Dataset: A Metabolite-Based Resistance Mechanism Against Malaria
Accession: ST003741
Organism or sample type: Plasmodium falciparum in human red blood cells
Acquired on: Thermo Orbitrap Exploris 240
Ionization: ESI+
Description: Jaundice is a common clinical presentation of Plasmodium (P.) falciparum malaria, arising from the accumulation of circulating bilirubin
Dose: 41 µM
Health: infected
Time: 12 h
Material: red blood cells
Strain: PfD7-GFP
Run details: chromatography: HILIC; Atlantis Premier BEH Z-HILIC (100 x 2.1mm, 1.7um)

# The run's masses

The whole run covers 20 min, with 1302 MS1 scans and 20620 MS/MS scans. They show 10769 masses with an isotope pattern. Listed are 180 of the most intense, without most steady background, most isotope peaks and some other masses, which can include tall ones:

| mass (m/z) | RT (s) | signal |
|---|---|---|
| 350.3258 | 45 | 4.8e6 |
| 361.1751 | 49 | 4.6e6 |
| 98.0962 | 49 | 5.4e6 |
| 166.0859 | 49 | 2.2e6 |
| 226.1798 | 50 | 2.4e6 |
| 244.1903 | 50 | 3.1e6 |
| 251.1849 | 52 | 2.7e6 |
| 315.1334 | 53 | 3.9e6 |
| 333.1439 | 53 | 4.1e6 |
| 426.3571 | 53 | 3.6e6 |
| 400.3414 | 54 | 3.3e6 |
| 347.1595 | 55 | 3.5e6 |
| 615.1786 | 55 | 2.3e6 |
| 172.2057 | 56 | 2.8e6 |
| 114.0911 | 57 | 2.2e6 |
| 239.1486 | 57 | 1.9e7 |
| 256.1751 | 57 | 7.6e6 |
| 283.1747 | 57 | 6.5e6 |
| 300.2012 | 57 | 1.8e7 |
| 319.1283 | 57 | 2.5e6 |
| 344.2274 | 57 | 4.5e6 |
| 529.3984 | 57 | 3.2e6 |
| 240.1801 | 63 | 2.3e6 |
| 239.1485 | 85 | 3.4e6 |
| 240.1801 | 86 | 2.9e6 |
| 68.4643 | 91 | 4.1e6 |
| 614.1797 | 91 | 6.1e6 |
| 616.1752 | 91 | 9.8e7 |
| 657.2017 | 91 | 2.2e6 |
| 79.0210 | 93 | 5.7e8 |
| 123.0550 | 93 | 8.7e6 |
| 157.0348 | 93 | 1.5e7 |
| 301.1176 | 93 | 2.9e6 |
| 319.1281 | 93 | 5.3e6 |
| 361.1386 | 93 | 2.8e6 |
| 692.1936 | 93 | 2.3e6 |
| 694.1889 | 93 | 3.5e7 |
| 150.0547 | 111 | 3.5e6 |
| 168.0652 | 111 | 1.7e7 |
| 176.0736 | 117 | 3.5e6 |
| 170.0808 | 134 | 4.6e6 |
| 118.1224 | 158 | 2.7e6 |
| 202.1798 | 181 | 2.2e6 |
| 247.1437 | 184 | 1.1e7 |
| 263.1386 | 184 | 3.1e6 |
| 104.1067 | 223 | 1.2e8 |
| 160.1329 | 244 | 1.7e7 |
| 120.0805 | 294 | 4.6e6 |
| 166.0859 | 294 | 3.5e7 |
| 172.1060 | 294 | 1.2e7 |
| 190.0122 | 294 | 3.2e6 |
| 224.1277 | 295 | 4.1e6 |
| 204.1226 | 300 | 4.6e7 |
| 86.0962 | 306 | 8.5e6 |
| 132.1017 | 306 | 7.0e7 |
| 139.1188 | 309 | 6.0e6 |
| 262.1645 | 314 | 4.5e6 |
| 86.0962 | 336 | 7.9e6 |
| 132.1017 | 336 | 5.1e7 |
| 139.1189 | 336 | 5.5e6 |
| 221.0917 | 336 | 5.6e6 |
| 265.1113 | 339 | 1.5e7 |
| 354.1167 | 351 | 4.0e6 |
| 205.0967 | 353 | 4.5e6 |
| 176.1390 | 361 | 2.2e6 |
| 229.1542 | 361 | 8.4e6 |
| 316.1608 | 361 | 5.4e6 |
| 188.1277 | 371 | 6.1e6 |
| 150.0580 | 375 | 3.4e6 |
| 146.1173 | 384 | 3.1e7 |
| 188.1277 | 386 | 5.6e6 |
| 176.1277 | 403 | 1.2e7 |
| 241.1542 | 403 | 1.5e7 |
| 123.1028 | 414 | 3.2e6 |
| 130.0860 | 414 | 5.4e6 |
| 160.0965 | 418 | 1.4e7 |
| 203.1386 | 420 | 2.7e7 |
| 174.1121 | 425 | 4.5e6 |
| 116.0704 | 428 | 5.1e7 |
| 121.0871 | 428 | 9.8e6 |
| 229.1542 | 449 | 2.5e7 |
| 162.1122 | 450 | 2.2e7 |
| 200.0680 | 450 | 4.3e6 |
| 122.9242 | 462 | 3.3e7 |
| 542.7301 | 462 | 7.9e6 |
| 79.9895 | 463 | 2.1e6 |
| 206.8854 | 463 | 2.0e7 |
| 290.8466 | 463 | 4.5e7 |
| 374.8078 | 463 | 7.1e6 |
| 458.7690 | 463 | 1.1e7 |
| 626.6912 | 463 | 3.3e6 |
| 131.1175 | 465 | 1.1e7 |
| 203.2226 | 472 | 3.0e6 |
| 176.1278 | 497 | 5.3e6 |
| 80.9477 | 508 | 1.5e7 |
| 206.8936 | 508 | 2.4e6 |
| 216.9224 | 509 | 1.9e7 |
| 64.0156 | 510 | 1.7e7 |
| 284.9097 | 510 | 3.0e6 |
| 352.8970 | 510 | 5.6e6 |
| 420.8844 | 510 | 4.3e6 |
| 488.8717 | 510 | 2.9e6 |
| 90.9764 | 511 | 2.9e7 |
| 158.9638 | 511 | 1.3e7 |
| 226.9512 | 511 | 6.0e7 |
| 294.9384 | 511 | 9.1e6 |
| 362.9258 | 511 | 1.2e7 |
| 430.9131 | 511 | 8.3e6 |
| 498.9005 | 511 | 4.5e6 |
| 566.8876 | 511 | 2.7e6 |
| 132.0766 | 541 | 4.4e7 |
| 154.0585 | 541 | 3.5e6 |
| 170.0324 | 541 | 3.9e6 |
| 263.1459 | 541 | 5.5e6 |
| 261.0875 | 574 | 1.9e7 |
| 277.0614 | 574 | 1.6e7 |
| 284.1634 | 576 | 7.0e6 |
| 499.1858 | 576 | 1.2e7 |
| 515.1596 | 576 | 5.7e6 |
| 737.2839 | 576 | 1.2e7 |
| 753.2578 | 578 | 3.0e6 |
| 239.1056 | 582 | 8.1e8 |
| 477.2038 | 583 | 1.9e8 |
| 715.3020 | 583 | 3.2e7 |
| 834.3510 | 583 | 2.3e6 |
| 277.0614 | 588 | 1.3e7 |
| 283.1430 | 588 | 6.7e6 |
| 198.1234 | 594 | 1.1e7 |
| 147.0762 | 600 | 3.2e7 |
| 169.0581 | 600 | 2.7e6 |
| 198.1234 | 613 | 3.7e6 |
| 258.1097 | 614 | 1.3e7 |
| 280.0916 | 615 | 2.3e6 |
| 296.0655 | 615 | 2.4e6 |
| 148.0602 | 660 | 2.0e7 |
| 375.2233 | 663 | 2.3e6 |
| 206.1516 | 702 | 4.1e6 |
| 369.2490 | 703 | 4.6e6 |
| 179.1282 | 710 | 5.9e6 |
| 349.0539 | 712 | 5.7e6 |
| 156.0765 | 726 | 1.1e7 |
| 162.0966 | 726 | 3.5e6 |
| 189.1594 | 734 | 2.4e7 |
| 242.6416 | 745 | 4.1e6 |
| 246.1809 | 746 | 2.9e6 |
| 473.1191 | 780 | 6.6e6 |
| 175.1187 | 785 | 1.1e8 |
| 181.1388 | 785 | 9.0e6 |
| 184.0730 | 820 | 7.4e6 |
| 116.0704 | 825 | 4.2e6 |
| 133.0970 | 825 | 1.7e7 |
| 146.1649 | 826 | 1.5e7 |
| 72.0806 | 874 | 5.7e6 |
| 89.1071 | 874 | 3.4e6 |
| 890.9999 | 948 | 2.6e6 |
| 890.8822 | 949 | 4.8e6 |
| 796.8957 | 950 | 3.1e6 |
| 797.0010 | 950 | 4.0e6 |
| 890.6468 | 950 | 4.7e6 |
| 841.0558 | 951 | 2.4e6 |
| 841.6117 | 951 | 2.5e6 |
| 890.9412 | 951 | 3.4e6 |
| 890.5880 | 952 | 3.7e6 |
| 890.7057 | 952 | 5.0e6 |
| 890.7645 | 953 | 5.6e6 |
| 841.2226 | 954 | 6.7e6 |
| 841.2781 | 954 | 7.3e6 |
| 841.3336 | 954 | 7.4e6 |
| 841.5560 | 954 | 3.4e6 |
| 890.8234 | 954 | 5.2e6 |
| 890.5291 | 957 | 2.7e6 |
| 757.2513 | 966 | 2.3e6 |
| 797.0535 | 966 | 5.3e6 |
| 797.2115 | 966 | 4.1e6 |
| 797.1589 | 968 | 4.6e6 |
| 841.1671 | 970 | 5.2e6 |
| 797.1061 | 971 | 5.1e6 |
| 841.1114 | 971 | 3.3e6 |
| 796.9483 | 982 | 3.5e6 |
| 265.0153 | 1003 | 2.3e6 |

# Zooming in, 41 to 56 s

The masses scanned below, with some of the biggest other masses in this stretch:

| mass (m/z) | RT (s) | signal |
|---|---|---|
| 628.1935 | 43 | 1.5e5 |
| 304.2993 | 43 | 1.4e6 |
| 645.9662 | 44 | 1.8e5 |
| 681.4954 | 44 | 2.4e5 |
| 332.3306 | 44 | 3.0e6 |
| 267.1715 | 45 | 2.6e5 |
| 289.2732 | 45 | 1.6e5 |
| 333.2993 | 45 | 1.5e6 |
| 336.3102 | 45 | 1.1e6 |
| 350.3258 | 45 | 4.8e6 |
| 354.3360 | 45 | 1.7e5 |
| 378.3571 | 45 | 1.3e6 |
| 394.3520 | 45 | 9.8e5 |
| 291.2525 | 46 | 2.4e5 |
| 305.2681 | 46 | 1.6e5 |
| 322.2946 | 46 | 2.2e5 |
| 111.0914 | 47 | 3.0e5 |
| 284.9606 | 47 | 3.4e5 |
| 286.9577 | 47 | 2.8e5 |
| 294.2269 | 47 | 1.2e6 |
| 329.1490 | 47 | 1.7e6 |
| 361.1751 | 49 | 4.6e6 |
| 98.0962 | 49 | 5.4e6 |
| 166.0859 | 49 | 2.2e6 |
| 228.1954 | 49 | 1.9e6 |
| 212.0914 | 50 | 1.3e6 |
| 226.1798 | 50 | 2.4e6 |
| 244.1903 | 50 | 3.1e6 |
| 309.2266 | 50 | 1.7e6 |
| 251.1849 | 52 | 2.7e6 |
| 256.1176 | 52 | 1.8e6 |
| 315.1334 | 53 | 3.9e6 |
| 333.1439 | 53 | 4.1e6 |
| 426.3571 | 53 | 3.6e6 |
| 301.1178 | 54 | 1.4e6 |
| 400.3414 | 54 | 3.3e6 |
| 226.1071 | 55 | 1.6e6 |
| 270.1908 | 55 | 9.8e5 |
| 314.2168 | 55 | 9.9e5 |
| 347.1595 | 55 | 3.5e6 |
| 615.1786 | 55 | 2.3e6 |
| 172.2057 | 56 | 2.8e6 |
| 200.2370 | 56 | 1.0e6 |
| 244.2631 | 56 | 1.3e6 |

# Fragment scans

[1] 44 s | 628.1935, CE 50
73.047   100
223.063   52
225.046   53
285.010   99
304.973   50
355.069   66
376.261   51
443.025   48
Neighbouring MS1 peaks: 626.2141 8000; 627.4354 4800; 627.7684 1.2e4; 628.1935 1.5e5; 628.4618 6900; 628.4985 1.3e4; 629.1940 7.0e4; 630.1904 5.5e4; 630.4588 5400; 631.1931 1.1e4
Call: Likely siloxane background ion. A better scan would help confirm this.

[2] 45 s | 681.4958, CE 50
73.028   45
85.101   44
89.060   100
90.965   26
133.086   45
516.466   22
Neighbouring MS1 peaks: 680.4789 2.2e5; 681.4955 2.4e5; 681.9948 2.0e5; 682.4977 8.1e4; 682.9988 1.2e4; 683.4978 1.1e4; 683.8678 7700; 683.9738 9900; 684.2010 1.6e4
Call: Fragments with one fitting formula: 89.060 C4H9O2+, 85.101 C6H13+, 73.028 C3H5O2+.

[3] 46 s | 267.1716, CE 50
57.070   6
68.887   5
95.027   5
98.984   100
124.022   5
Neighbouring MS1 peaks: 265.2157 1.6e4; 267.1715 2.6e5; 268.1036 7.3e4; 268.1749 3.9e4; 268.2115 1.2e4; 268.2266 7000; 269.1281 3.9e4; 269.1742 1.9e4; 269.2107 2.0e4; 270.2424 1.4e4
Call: Ion C12H28O4P+, likely [M+H]+ of C12H27O4P; structure open. Class: Organic phosphoric acids and derivatives.
Annotated peaks:
57.070 C4H9+
98.984 H4O4P+
Possible structures for C12H27O4P [M+H]+ (probability):
Tributyl phosphate, CCCCOP(=O)(OCCCC)OCCCC 43%
Triisobutyl phosphate, CC(C)COP(=O)(OCC(C)C)OCC(C)C 6%
other 51%

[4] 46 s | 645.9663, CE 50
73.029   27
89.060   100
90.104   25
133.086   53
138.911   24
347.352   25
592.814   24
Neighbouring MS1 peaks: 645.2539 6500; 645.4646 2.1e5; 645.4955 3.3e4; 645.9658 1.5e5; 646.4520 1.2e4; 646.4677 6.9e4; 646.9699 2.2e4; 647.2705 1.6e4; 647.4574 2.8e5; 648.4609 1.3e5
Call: Fragments with one fitting formula: 133.086 C6H13O3+, 89.060 C4H9O2+, 73.029 C3H5O2+.

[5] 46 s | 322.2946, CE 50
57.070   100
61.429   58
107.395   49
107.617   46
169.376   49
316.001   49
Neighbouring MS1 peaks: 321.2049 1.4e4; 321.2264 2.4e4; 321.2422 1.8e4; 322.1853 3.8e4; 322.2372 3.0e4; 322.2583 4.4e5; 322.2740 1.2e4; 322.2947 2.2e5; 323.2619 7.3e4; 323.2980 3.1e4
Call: Ion formula probably C17H40NO4+. Another ion of the same compound would help confirm this. Much of the strong signal is not assigned to this ion. The spectrum may be mixed.

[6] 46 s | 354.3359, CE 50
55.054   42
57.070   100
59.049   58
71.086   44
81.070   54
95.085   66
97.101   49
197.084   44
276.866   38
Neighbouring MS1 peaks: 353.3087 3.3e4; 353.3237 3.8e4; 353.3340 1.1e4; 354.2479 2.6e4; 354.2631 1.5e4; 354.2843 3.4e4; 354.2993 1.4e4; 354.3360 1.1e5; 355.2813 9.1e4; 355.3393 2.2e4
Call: Ion formula probably C22H44NO2+. The spectrum may be mixed.
Annotated peaks:
55.054 C4H7+
57.070 C4H9+
59.049 C3H7O+
71.086 C5H11+
81.070 C6H9+
95.085 C7H11+
97.101 C7H13+

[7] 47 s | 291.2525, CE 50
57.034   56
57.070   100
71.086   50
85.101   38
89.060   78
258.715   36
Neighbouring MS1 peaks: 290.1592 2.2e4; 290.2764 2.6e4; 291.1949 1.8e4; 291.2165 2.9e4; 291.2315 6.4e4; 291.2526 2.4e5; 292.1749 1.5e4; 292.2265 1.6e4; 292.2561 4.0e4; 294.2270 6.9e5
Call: [M+H]+ of C16H34O4; a weak lead is 2-[2-(2-decoxyethoxy)ethoxy]ethanol, CCCCCCCCCCOCCOCCOCCO or something close to it. Class: Organooxygen compounds.
Annotated peaks:
57.034 C3H5O+
57.070 C4H9+
71.086 C5H11+
85.101 C6H13+

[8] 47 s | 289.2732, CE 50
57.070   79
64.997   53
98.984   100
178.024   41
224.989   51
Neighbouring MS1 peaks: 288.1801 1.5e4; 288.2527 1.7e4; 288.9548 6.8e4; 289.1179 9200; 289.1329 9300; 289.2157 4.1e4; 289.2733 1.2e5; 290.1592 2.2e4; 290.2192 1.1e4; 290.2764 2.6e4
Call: Ion formula probably C17H37O3+. A better scan would help confirm this. Much of the strong signal is not assigned to this ion. The spectrum may be mixed.

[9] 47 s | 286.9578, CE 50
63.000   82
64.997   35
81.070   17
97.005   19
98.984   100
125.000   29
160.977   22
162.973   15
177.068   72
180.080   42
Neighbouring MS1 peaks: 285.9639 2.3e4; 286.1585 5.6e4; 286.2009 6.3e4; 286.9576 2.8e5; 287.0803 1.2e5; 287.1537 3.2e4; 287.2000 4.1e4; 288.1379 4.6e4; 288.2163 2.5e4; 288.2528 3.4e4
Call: Tentatively Tris(2-chloroethyl) phosphate, O=P(OCCCl)(OCCCl)OCCCl (C6H12Cl3O4P, [M+H]+). The selected precursor is its M+2 isotope peak.

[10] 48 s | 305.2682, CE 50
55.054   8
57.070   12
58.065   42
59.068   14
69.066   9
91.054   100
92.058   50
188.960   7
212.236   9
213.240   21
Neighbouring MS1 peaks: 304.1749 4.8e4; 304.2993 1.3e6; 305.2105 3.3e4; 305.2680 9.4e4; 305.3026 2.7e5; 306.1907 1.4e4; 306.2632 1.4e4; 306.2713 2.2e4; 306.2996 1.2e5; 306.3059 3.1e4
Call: Fragments with one fitting formula: 91.054 C7H7+, 58.065 C3H8N+, 57.070 C4H9+, 55.054 C4H7+. The spectrum may be mixed.

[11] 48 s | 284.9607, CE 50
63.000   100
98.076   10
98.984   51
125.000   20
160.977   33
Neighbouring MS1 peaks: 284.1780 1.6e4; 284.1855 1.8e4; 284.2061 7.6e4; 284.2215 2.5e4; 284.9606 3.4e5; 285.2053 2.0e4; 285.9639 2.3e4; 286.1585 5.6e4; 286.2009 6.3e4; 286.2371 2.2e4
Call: [M+H]+ of C6H12Cl3O4P, probably Tris(2-chloroethyl) phosphate, O=P(OCCCl)(OCCCl)OCCCl.
Possible structures for C6H12Cl3O4P [M+H]+ (probability):
Tris(2-chloroethyl) phosphate, O=P(OCCCl)(OCCCl)OCCCl 70%
other 30%

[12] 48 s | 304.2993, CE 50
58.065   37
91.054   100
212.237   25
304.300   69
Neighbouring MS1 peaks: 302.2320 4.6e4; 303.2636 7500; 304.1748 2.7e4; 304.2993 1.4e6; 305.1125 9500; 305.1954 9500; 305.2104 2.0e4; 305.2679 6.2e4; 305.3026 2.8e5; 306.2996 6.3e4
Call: [M]+ of C21H38N: Benzododecinium, CCCCCCCCCCCC[N+](C)(C)Cc1ccccc1, or an isomer much like it. Class: Benzene and substituted derivatives.
Annotated peaks:
58.065 C3H8N+
91.054 C7H7+
212.237 C14H30N+ (C7H8 lost)
304.300 C21H38N+ (precursor)

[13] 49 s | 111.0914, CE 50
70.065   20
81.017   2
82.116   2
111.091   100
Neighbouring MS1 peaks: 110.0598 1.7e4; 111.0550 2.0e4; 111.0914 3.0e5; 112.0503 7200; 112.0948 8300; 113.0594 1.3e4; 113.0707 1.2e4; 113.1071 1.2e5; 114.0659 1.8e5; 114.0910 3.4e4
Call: Composition C6H11N2+; not identified further.
Annotated peaks:
70.065 C4H8N+ (C2H3N lost)
111.091 C6H11N2+ (precursor)

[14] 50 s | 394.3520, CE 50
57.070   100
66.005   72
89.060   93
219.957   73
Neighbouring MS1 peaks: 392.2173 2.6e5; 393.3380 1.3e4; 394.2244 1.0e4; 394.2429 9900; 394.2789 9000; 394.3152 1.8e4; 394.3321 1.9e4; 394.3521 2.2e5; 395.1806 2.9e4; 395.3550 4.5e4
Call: Composition C21H48NO5+; not identified further. Another ion of the same compound would help confirm this.
Annotated peaks:
57.070 C4H9+

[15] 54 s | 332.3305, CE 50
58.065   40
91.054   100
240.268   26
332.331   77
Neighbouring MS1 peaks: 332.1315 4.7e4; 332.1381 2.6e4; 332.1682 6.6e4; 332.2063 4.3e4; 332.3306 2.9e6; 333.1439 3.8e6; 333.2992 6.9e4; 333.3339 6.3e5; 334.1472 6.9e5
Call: [M]+ of C23H42N: Benzyl-dimethyl-tetradecylammonium, CCCCCCCCCCCCCC[N+](C)(C)Cc1ccccc1, or an isomer much like it. Class: Benzene and substituted derivatives.
Annotated peaks:
58.065 C3H8N+
91.054 C7H7+
240.268 C16H34N+ (C7H8 lost)
332.331 C23H42N+ (precursor)

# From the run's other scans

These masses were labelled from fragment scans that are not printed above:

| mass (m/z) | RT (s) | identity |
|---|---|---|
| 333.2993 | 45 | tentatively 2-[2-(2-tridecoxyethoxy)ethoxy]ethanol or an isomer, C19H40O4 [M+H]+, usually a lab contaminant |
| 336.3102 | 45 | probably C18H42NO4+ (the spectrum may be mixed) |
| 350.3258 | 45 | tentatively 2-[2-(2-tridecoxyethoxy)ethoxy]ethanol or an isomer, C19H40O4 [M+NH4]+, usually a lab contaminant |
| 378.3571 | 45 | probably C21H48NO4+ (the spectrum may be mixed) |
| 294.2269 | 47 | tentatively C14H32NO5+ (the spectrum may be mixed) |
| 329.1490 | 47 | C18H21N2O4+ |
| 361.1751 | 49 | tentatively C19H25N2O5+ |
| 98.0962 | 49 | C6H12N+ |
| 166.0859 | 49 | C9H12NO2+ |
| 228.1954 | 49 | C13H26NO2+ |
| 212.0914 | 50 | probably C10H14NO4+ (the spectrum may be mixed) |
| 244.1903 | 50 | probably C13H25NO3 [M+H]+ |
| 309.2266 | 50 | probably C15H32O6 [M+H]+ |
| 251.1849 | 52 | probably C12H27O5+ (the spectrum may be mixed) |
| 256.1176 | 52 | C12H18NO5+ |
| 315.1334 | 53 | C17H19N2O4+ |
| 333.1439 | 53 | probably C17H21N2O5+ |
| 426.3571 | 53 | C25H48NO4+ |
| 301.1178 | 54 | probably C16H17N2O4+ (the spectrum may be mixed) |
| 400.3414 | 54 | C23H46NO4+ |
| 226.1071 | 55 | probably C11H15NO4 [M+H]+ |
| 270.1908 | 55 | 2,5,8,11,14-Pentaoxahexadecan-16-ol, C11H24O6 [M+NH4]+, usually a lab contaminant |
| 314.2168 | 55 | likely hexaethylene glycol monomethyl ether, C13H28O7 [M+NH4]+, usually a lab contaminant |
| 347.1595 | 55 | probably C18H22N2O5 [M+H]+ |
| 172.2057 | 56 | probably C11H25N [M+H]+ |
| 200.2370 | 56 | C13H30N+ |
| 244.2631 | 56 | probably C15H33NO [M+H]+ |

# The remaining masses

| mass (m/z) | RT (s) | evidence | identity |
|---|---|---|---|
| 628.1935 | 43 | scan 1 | probably a siloxane background ion |
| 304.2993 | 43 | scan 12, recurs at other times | Benzododecinium or an isomer, C21H38N [M]+, usually a lab contaminant (perhaps background, or a peak's tail) |
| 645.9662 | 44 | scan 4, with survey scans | probably an isotope peak of 645.4646 |
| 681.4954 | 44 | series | probably a PEG-type polymer or detergent, in a series 44.026 Da apart in neutral mass |
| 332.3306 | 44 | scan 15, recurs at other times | Benzyl-dimethyl-tetradecylammonium or an isomer, C23H42N [M]+, usually a lab contaminant (perhaps background, or a peak's tail) |
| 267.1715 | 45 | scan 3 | probably C12H27O4P [M+H]+ |
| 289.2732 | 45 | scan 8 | tentatively C17H37O3+ (the spectrum may be mixed) |
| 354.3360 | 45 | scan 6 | tentatively C22H44NO2+ (the spectrum may be mixed) |
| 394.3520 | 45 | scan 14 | probably C21H48NO5+ |
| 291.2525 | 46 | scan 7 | tentatively 2-[2-(2-decoxyethoxy)ethoxy]ethanol or an isomer, C16H34O4 [M+H]+, usually a lab contaminant |
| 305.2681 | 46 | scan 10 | not assigned |
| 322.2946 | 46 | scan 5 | tentatively C17H40NO4+ (the spectrum may be mixed) |
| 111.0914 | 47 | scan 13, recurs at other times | C6H11N2+ (perhaps background, or a peak's tail) |
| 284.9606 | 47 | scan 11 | likely Tris(2-chloroethyl) phosphate, C6H12Cl3O4P [M+H]+, usually a lab contaminant |
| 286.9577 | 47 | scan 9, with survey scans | probably an isotope peak of 284.9606 |
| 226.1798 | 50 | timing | probably [M+H-H2O]+ of the molecule that gives 244.1903 (C13H25NO3) |
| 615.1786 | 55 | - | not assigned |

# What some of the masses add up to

- At 50 s, 2 masses probably come from one molecule, C13H25NO3: 244.1903 [M+H]+ and 226.1798 [M+H-H2O]+.